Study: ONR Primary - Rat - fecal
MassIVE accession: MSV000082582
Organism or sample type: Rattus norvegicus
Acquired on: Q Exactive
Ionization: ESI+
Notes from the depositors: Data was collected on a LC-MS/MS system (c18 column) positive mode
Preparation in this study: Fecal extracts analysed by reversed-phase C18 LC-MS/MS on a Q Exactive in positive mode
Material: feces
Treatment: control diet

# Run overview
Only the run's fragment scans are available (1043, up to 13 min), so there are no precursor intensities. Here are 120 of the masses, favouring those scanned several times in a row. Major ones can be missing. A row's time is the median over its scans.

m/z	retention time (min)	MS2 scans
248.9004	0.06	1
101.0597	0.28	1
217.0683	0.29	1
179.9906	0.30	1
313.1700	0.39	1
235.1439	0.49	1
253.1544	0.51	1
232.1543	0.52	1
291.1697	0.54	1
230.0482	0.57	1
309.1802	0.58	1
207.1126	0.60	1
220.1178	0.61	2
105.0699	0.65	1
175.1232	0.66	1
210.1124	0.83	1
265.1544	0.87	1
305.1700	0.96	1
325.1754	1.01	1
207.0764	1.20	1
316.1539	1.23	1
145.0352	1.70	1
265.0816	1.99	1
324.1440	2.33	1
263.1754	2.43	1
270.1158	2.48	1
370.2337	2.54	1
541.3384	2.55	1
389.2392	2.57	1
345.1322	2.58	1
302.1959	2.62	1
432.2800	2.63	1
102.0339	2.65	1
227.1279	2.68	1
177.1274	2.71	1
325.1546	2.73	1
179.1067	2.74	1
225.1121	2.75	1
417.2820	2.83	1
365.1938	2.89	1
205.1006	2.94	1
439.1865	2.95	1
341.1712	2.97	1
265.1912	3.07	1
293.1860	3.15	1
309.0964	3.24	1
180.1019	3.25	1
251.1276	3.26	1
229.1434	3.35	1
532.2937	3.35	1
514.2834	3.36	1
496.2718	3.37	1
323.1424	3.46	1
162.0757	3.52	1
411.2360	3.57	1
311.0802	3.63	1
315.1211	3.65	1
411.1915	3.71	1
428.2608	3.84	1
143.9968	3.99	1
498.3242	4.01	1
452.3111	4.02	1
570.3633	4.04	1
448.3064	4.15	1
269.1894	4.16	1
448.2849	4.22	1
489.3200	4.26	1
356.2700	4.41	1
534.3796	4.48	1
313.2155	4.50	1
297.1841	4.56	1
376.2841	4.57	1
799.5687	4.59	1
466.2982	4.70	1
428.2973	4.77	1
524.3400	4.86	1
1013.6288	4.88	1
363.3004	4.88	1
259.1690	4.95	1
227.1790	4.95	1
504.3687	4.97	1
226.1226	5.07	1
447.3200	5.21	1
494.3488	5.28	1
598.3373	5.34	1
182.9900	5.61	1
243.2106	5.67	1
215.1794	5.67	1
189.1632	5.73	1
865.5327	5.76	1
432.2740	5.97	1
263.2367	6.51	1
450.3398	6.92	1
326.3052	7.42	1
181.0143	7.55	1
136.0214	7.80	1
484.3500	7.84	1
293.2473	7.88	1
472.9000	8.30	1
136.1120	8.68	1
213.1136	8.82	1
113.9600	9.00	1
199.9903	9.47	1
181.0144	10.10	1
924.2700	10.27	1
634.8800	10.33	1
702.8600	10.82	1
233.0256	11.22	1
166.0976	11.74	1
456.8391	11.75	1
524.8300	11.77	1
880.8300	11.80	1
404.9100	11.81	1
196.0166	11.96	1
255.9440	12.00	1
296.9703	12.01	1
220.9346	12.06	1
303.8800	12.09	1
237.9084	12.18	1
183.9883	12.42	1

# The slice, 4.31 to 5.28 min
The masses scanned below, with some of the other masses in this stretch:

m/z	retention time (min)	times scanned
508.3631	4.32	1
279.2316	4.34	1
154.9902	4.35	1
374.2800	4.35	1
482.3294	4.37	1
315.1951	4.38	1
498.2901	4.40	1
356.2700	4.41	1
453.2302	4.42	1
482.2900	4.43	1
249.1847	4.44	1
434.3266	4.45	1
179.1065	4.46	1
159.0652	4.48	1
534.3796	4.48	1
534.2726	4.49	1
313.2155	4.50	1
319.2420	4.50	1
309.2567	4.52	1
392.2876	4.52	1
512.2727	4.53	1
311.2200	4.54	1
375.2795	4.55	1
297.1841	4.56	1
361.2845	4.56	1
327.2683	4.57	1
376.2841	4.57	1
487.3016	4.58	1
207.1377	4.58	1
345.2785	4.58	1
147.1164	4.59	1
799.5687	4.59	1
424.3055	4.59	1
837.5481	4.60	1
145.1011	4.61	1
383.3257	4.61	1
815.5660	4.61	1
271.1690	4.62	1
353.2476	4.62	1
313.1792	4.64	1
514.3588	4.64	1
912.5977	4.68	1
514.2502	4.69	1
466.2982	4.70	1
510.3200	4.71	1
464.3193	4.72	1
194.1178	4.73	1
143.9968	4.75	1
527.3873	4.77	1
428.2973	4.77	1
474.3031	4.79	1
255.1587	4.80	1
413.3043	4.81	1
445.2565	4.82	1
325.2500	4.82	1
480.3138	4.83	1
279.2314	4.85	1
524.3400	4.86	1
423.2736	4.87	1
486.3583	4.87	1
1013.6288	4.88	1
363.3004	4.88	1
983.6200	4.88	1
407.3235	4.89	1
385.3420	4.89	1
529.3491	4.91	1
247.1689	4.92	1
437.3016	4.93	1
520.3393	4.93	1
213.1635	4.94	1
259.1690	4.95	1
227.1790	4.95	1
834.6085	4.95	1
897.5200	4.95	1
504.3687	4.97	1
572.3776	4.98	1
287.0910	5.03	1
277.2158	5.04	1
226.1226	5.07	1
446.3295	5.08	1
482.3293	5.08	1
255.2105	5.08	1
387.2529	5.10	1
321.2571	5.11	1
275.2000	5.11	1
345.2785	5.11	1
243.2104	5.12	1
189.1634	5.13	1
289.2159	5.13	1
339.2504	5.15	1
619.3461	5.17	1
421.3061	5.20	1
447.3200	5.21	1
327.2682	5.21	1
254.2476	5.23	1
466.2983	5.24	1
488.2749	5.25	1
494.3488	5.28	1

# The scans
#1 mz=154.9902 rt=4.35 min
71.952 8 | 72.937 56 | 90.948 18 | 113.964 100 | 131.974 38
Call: Reads as inorganic or metal-containing ion. Confidence 0.80.

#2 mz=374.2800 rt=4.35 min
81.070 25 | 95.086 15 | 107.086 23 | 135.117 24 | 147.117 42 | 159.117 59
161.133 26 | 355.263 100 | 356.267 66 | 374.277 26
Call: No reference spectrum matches. Formula: undetermined. Low-mass fragments fit 161.133 C12H17+, 159.117 C12H15+, 147.117 C11H15+, 135.117 C10H15+, 107.086 C8H11+, 95.086 C7H11+, 81.070 C6H9+.

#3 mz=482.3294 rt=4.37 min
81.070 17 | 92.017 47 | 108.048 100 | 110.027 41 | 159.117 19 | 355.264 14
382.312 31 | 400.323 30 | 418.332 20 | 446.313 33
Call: C27H48NO4S+; most likely C27H47NO4S as [M+H]+. No structure assigned. This scan alone may not settle the call. Confidence 0.89.
Peak formulas, by exact mass: 81.070: C6H9+; 92.017: C2H6NOS+; 108.048: C3H10NOS+; 110.027: C2H8NO2S+; 159.117: C12H15+; 355.264: C24H35O2+; 382.312: C26H40NO+; 400.323: C26H42NO2+; 418.332: C26H44NO3+ (CH4OS lost)
Possible structures for C27H47NO4S [M+H]+ (probability): CC(CCC(=O)NCCS(C)=O)C1CCC2C3C(O)CC4CC(O)CCC4(C)C3CCC12C, p=0.22; CC(CCC(=O)NCCS(C)=O)C1CCC2C3CCC4CC(O)CCC4(C)C3CC(O)C12C, p=0.09; CC(CCC(=O)NCCS(C)=O)C1CCC2C3CC(O)C4CC(O)CCC4(C)C3CCC12C (in silico), p=0.05; other, p=0.64

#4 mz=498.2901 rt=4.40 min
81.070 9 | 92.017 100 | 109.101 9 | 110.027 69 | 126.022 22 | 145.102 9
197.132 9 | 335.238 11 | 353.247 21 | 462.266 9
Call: Best ion formula, uncertain: C26H44NO6S+. Confidence 0.88. Class: Steroids and steroid derivatives.
Peak formulas, by exact mass: 81.070: C6H9+; 92.017: C2H6NOS+; 109.101: C8H13+; 110.027: C2H8NO2S+; 126.022: C2H8NO3S+; 145.102: C11H13+; 197.132: C15H17+; 335.238: C24H31O+; 353.247: C24H33O2+; 462.266: C26H40NO4S+ (2 H2O lost)

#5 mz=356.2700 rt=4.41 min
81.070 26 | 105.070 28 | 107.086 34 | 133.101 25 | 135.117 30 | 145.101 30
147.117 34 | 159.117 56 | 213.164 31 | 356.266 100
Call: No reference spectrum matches. Formula candidates: C22H34N3O+, score 0.34. Low-mass fragments fit 159.117 C12H15+, 147.117 C11H15+, 145.101 C11H13+, 135.117 C10H15+, 133.101 C10H13+, 107.086 C8H11+, 105.070 C8H9+, 81.070 C6H9+.

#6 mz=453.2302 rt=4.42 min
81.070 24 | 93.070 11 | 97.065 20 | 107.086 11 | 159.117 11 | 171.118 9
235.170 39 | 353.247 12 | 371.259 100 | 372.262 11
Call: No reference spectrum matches. Formula candidates: C24H37O6S+, score 0.33. Low-mass fragments fit 159.117 C12H15+, 107.086 C8H11+, 97.065 C6H9O+, 93.070 C7H9+, 81.070 C6H9+.

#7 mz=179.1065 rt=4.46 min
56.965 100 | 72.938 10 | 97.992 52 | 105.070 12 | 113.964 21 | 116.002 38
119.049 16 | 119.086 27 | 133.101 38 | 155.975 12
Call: Best ion formula, uncertain: C11H15O2+. May be an in-source fragment. Much of the strong signal is not assigned to this ion.

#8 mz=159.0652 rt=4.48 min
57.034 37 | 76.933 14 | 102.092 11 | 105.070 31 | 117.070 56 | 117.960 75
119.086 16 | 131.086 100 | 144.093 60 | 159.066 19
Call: Best ion formula, uncertain: C7H11O4+. This scan alone may not settle the call.

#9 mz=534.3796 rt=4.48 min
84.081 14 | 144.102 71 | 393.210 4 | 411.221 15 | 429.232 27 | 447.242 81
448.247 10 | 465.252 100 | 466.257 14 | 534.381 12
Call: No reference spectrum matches. Formula: undetermined. Low-mass fragments fit 144.102 C7H14NO2+, 84.081 C5H10N+.

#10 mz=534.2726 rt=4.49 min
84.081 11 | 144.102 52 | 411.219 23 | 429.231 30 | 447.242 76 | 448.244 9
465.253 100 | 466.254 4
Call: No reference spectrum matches. Formula: undetermined. Low-mass fragments fit 144.102 C7H14NO2+, 84.081 C5H10N+.

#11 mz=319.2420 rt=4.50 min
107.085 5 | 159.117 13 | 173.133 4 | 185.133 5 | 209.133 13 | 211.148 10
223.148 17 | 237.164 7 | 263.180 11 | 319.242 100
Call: Best ion formula, uncertain: C24H31+. Confidence 0.77.
Peak formulas, by exact mass: 107.085: C8H11+; 159.117: C12H15+; 173.133: C13H17+; 185.133: C14H17+; 209.133: C16H17+; 211.148: C16H19+; 223.148: C17H19+ (C7H12 lost); 237.164: C18H21+ (C6H10 lost); 263.180: C20H23+ (C4H8 lost); 319.242: precursor

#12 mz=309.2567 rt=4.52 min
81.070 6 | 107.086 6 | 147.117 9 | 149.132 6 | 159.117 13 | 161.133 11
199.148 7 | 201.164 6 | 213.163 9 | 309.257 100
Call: Best ion formula, uncertain: C23H33+. This ion alone may not settle the call. Confidence 0.81.
Peak formulas, by exact mass: 81.070: C6H9+; 107.086: C8H11+; 147.117: C11H15+; 149.132: C11H17+; 159.117: C12H15+; 161.133: C12H17+; 199.148: C15H19+; 201.164: C15H21+; 213.163: C16H21+ (C7H12 lost); 309.257: precursor

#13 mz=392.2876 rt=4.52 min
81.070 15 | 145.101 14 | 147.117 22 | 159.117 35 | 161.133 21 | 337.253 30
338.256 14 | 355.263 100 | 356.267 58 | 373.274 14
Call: C24H39O4+; most likely C24H38O4 as [M+H]+. No structure assigned. What was isolated is the M+1 isotope of that ion. Confidence 0.76.

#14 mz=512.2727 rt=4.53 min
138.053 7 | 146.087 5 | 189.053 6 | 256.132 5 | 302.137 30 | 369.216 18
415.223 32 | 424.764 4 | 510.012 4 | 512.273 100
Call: C26H39N3NaO6+; most likely C26H39N3O6 as [M+Na]+. No structure assigned. Confidence 0.93.
Peak formulas, by exact mass: 138.053: C5H9NNaO2+; 189.053: C9H10NaO3+; 256.132: C14H19NNaO2+; 302.137: C15H21NNaO4+; 415.223: C23H31N2O5+ (C3H8NNaO lost); 512.273: precursor

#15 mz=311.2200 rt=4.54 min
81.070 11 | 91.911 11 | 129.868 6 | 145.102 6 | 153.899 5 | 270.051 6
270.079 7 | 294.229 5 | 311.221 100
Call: Best ion formula, uncertain: C18H31O4+. This scan alone may not settle the call.

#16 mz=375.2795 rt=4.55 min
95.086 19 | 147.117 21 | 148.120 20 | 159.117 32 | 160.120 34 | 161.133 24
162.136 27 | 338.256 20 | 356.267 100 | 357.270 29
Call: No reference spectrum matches. Formula: undetermined. Low-mass fragments fit 161.133 C12H17+, 159.117 C12H15+, 147.117 C11H15+, 95.086 C7H11+.

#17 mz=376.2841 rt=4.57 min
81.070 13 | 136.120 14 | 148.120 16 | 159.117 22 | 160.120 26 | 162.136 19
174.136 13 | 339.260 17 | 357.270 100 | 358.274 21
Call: Best ion formula, uncertain: C23H38NO3+. Much of the strong signal is not assigned to this ion.

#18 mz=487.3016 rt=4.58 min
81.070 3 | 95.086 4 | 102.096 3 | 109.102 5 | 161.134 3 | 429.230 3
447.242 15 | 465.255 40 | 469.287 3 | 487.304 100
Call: Best ion formula, uncertain: C27H44NaO6+. This scan alone may not settle the call.

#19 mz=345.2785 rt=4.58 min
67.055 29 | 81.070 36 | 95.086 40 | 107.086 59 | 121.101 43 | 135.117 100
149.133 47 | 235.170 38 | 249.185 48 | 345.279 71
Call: Composition C23H37O2+; not identified further. Confidence 0.99. Class: Steroids and steroid derivatives.
Peak formulas, by exact mass: 67.055: C5H7+; 81.070: C6H9+; 95.086: C7H11+; 107.086: C8H11+; 121.101: C9H13+; 135.117: C10H15+; 149.133: C11H17+; 235.170: C15H23O2+; 249.185: C16H25O2+ (C7H12 lost); 345.279: precursor
Possible structures (probability): CC(CCC(=O)O)C1CCC2C1CCC1C2CCC2CC(O)CCC21C as [M+H-H2O]+, p=0.13; CC(CCC(=O)O)C1CCC2C3CCC4CC(O)CCC4C3CCC12C as [M+H-H2O]+, p=0.09; Cardanolide, CC12CCCCC1CCC1C2CCC2(C)C(C3COC(=O)C3)CCC12 as [M+H]+, p=0.03; other, p=0.75

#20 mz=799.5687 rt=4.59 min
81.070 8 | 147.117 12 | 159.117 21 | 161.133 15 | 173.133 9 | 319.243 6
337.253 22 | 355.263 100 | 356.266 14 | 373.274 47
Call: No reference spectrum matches. Formula: undetermined. Low-mass fragments fit 173.133 C13H17+, 161.133 C12H17+, 159.117 C12H15+, 147.117 C11H15+, 81.070 C6H9+.

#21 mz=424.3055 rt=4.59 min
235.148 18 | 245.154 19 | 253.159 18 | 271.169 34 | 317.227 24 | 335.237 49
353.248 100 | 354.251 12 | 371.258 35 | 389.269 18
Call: [M+NH4]+ of C24H38O5; best candidate, uncertain: 7-Ketodeoxycholic acid, CC(CCC(=O)O)C1CCC2C3C(=O)CC4CC(O)CCC4(C)C3CC(O)C12C. Confidence 0.67.
Peak formulas, by exact mass: 335.237: C24H31O+; 353.248: C24H33O2+; 371.258: C24H35O3+ (2 H2O + NH3 lost); 389.269: C24H37O4+ (H2O + NH3 lost)
Possible structures for C24H38O5 [M+NH4]+ (probability): 7-Ketodeoxycholic acid, CC(CCC(=O)O)C1CCC2C3C(=O)CC4CC(O)CCC4(C)C3CC(O)C12C, p=0.67; other, p=0.33

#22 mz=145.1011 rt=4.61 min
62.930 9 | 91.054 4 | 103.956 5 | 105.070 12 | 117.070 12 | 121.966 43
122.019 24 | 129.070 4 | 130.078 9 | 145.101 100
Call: Composition C11H13+; not identified further. This scan alone may not settle the call.

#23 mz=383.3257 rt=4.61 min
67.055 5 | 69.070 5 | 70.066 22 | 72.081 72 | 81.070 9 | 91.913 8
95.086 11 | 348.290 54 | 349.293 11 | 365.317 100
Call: C22H43N2O3+; most likely C22H42N2O3 as [M+H]+. No structure assigned. Confidence 0.95.
Peak formulas, by exact mass: 67.055: C5H7+; 69.070: C5H9+; 70.066: C4H8N+; 72.081: C4H10N+; 81.070: C6H9+; 95.086: C7H11+; 348.290: C22H38NO2+ (H2O + NH3 lost); 365.317: C22H41N2O2+ (H2O lost)

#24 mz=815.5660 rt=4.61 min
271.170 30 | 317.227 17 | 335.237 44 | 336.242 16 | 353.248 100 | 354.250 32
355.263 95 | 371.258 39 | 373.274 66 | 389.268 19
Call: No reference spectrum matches. Formula: undetermined.

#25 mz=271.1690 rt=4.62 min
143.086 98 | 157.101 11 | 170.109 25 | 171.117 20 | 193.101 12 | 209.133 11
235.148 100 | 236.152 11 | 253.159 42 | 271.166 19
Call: Composition C18H23O2+; not identified further. Confidence 0.99.
Peak formulas, by exact mass: 143.086: C11H11+; 157.101: C12H13+; 170.109: C13H14+•; 171.117: C13H15+; 193.101: C15H13+; 209.133: C16H17+ (C2H6O2 lost); 235.148: C18H19+ (2 H2O lost); 253.159: C18H21O+ (H2O lost)

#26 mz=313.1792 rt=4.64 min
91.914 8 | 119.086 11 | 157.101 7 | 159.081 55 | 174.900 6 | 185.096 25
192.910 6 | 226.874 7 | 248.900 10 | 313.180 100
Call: Best ion formula, uncertain: C20H25O3+. Confidence 0.82.
Peak formulas, by exact mass: 119.086: C9H11+; 157.101: C12H13+; 159.081: C11H11O+; 185.096: C13H13O+; 313.180: precursor

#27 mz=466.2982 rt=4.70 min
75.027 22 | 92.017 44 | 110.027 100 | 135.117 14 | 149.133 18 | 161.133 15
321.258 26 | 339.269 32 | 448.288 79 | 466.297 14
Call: Level 3: related to the [M+H-H2O]+ ion of Taurodeoxycholic acid, CC(CCC(=O)NCCS(=O)(=O)O)C1CCC2C3CCC4CC(O)CCC4(C)C3CC(O)C12C, with -O (-15.9949 Da). Ion formula C26H44NO4S+. The formula is firmer than the structure.
Peak formulas, by exact mass: 110.027: C2H8NO2S+; 135.117: C10H15+; 149.133: C11H17+; 161.133: C12H17+; 321.258: C24H33+; 339.269: C24H35O+; 448.288: C26H42NO3S+ (H2O lost); 466.297: precursor

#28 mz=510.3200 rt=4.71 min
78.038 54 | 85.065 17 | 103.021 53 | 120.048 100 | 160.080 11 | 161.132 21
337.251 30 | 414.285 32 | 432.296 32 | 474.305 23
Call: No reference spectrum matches. Formula: undetermined. Low-mass fragments fit 161.132 C12H17+, 85.065 C5H9O+.

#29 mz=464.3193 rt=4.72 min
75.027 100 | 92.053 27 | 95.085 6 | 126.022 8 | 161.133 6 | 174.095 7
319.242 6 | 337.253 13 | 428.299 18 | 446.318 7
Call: [M+H-H2O]+ of C27H47NO4S; best candidate, uncertain: CSCCNC(=O)CCC(C)C1CCC2C3C(O)CC4CC(O)CCC4(C)C3CC(O)C12C. Confidence 0.56. Class: Steroids and steroid derivatives.
Peak formulas, by exact mass: 75.027: C3H7S+; 92.053: C3H10NS+; 95.085: C7H11+; 126.022: C2H8NO3S+; 161.133: C12H17+; 174.095: C8H16NOS+; 319.242: C24H31+; 337.253: C24H33O+; 428.299: C27H42NOS+ (2 H2O lost)
Possible structures for C27H47NO4S [M+H-H2O]+ (probability): CSCCNC(=O)CCC(C)C1CCC2C3C(O)CC4CC(O)CCC4(C)C3CC(O)C12C, p=0.56; CSCCNC(=O)CCC(C)C1CCC2C3C(O)C(O)C4CC(O)CCC4(C)C3CCC12C, p=0.09; other, p=0.35

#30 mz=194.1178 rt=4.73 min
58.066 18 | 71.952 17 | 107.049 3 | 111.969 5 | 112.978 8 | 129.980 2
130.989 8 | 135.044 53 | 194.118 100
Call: C11H16NO2+; most likely C11H16NO2 as [M]+. No structure assigned. Confidence 0.81.
Peak formulas, by exact mass: 58.066: C3H8N+; 107.049: C7H7O+ (C4H9NO lost); 135.044: C8H7O2+ (C3H9N lost); 194.118: precursor
Possible structures for C11H16NO2 [M]+ (probability): (4-carboxyphenyl)methyl-trimethylazanium, C[N+](C)(C)Cc1ccc(C(=O)O)cc1, p=0.48; (3-carboxyphenyl)methyl-trimethylazanium, C[N+](C)(C)Cc1cccc(C(=O)O)c1, p=0.03; other, p=0.49

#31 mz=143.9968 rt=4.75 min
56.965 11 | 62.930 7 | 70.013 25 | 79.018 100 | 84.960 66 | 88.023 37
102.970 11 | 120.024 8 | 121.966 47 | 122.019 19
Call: Reads as inorganic or metal-containing ion. This scan alone may not settle the call. Confidence 0.78.

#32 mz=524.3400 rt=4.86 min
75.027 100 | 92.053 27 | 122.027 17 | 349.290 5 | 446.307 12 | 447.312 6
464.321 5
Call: C29H50NO5S+; most likely C29H49NO5S as [M+H]+. No structure assigned. Confidence 0.84.
Peak formulas, by exact mass: 75.027: C3H7S+; 92.053: C3H10NS+; 122.027: C3H8NO2S+; 349.290: C26H37+; 464.321: C27H46NO3S+ (C2H4O2 lost)

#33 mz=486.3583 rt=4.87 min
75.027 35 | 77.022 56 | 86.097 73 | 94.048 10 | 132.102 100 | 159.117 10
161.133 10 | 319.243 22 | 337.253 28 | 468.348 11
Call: Composition C30H48NO4+; not identified further. Confidence 0.99.
Peak formulas, by exact mass: 86.097: C5H12N+; 132.102: C6H14NO2+; 159.117: C12H15+; 161.133: C12H17+; 337.253: C24H33O+; 468.348: C30H46NO3+ (H2O lost)
Possible structures for C30H51NO6 [M+H-2H2O]+ (probability): CC(C)CC(NC(=O)CCC(C)C1CCC2C3C(O)C(O)C4CC(O)CCC4(C)C3CCC12C)C(=O)O (in silico), p=0.14; Ile/Leu-gMCA, CCC(C)C(NC(=O)CCC(C)C1CCC2C3C(O)C(O)C4CC(O)CCC4(C)C3CCC12C)C(=O)O (in silico), p=0.06; other, p=0.80

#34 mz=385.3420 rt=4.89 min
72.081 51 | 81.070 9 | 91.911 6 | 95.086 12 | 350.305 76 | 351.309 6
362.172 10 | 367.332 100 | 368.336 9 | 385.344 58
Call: C22H45N2O3+; most likely C22H44N2O3 as [M+H]+. No structure assigned. Confidence 0.96.
Peak formulas, by exact mass: 72.081: C4H10N+; 81.070: C6H9+; 95.086: C7H11+; 350.305: C22H40NO2+ (H2O + NH3 lost); 367.332: C22H43N2O2+ (H2O lost); 385.344: precursor

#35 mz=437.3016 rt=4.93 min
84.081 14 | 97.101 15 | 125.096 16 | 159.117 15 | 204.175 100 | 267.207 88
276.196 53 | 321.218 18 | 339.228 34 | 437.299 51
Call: Best ion formula, uncertain: C24H41N2O5+. Confidence 0.64.
Peak formulas, by exact mass: 84.081: C5H10N+; 97.101: C7H13+; 125.096: C8H13O+; 159.117: C12H15+; 204.175: C14H22N+; 267.207: C15H27N2O2+; 276.196: C17H26NO2+; 321.218: C18H29N2O3+; 339.228: C18H31N2O4+ (C6H10O lost); 437.299: precursor

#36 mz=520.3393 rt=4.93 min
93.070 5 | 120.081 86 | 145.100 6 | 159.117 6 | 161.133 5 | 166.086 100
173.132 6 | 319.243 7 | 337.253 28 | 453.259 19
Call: Composition C33H46NO4+; not identified further. Confidence 0.99.
Peak formulas, by exact mass: 93.070: C7H9+; 120.081: C8H10N+; 145.100: C11H13+; 159.117: C12H15+; 161.133: C12H17+; 166.086: C9H12NO2+; 319.243: C24H31+; 337.253: C24H33O+

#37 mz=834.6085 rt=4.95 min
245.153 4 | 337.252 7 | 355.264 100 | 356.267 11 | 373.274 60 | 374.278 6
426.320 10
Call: Composition C48H84NO10+; not identified further. Confidence 0.95.
Peak formulas, by exact mass: 245.153: C16H21O2+; 337.252: C24H33O+; 355.264: C24H35O2+; 373.274: C24H37O3+; 426.320: C24H44NO5+

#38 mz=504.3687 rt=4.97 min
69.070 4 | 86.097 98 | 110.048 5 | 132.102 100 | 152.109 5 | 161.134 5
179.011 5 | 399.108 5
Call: Composition C30H50NO5+; not identified further. Confidence 0.98.
Peak formulas, by exact mass: 69.070: C5H9+; 86.097: C5H12N+; 132.102: C6H14NO2+; 161.134: C12H17+

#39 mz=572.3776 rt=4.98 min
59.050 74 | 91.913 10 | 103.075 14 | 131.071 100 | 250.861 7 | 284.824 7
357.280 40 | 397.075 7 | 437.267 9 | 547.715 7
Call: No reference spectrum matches. Formula: undetermined. Low-mass fragments fit 131.071 C6H11O3+, 103.075 C5H11O2+, 59.050 C3H7O+.

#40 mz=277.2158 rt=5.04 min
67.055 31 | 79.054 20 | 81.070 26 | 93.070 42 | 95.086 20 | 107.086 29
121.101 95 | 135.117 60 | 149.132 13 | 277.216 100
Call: [M+H-H2O]+ of FA 18:3;O, C18H30O3; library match, given at the level the spectrum supports.
Peak formulas, by exact mass: 67.055: C5H7+; 79.054: C6H7+; 81.070: C6H9+; 93.070: C7H9+; 95.086: C7H11+; 107.086: C8H11+; 121.101: C9H13+; 135.117: C10H15+; 149.132: C11H17+; 277.216: precursor

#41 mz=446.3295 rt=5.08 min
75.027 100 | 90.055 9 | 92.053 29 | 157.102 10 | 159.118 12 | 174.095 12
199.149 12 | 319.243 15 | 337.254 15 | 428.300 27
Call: Best ion formula, uncertain: C24H48NO4S+. Confidence 0.78.
Peak formulas, by exact mass: 75.027: C3H7S+; 90.055: C3H8NO2+; 92.053: C3H10NS+; 157.102: C12H13+; 159.118: C12H15+; 174.095: C8H16NOS+; 199.149: C15H19+

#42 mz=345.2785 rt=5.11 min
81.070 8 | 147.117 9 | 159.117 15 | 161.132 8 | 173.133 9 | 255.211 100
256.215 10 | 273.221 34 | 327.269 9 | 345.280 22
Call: Composition C23H37O2+; not identified further. Confidence 0.99.
Peak formulas, by exact mass: 81.070: C6H9+; 147.117: C11H15+; 159.117: C12H15+; 161.132: C12H17+; 173.133: C13H17+; 255.211: C19H27+ (C4H10O2 lost); 273.221: C19H29O+ (C4H8O lost); 327.269: C23H35O+ (H2O lost); 345.280: precursor

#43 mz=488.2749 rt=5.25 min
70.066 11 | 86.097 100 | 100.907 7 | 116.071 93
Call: Best ion formula, uncertain: C26H38N3O6+. Confidence 0.88.
Peak formulas, by exact mass: 70.066: C4H8N+; 86.097: C5H12N+; 116.071: C5H10NO2+

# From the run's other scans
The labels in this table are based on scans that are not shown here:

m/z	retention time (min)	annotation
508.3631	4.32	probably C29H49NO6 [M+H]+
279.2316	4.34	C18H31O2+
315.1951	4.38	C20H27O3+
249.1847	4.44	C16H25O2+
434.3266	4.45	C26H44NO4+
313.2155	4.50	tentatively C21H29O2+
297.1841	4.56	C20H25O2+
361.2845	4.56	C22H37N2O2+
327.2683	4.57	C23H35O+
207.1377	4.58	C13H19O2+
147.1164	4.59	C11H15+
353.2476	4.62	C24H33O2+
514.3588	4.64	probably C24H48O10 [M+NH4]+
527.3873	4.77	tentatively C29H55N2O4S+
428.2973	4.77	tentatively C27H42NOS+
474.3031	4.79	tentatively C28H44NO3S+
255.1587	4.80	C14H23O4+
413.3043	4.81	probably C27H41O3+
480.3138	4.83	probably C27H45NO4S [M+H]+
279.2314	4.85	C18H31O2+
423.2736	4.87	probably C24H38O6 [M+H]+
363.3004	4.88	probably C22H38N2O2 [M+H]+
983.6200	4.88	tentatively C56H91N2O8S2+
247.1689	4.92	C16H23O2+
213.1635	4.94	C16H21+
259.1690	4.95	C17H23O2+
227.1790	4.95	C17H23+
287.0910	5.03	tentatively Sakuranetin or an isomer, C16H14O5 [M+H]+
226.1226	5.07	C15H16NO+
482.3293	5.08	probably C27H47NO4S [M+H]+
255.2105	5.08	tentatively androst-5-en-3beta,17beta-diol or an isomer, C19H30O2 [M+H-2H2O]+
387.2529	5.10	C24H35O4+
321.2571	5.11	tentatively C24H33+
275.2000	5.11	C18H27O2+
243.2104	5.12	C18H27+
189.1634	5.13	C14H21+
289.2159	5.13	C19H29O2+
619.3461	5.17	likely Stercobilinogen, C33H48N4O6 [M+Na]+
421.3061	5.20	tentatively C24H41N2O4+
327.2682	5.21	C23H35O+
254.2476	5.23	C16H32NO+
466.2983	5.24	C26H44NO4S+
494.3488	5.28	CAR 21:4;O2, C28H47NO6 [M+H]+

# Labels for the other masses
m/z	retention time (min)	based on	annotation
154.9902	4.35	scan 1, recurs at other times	probably an inorganic or metal-containing ion (perhaps background, or a peak's tail)
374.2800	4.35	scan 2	unassigned
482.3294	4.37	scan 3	probably C27H47NO4S [M+H]+
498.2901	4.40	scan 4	tentatively C26H44NO6S+
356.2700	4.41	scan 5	unassigned
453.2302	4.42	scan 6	unassigned
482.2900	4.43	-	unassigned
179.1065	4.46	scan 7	tentatively C11H15O2+ (the spectrum may be mixed)
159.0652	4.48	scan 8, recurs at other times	tentatively C7H11O4+ (perhaps background, or a peak's tail)
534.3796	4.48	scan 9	unassigned
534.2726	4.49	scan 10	unassigned
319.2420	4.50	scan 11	tentatively C24H31+
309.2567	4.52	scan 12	tentatively C23H33+
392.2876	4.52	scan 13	perhaps an isotope peak of C24H39O4+
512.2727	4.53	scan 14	probably C26H39N3O6 [M+Na]+
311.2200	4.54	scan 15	tentatively C18H31O4+
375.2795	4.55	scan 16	unassigned
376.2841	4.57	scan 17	tentatively C23H38NO3+ (the spectrum may be mixed)
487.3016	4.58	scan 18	tentatively C27H44NaO6+
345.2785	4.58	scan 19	C23H37O2+
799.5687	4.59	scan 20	unassigned
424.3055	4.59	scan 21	tentatively 7-Ketodeoxycholic acid, C24H38O5 [M+NH4]+
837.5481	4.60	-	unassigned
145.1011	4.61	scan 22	probably C11H13+
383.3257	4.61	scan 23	probably C22H42N2O3 [M+H]+
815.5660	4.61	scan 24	unassigned
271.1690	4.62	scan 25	C18H23O2+
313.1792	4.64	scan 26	tentatively C20H25O3+
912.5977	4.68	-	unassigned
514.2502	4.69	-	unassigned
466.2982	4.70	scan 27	C26H44NO4S+
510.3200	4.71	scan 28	unassigned
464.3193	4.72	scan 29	tentatively CSCCNC(=O)CCC(C)C1CCC2C3C(O)CC4CC(O)CCC4(C)C3CC(O)C12C, C27H47NO4S [M+H-H2O]+
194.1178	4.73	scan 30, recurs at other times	probably C11H16NO2 [M]+ (perhaps background, or a peak's tail)
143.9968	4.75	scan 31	probably an inorganic or metal-containing ion
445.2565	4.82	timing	probably [M+Na]+ of the molecule that gives 423.2736 (C24H38O6)
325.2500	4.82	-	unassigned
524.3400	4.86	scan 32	probably C29H49NO5S [M+H]+
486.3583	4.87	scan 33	C30H48NO4+
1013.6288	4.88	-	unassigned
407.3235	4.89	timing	probably [M+Na]+ of the molecule that gives 385.3420 (C22H44N2O3)
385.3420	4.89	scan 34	probably C22H44N2O3 [M+H]+
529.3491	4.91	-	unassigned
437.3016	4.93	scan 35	tentatively C24H41N2O5+
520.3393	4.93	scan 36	C33H46NO4+
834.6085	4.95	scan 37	C48H84NO10+
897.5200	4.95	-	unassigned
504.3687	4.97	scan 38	C30H50NO5+
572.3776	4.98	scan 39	unassigned
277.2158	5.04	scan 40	putatively FA 18:3;O, C18H30O3 [M+H-H2O]+
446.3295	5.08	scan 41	tentatively C24H48NO4S+
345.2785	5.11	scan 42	C23H37O2+
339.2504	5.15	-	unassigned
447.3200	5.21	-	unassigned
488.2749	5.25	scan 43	tentatively C26H38N3O6+

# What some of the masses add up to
- At 4.87 min, 2 masses probably come from one molecule, C24H38O6: 423.2736 [M+H]+ and 445.2565 [M+Na]+.
- At 4.89 min, 2 masses probably come from one molecule, C22H44N2O3: 385.3420 [M+H]+ and 407.3235 [M+Na]+.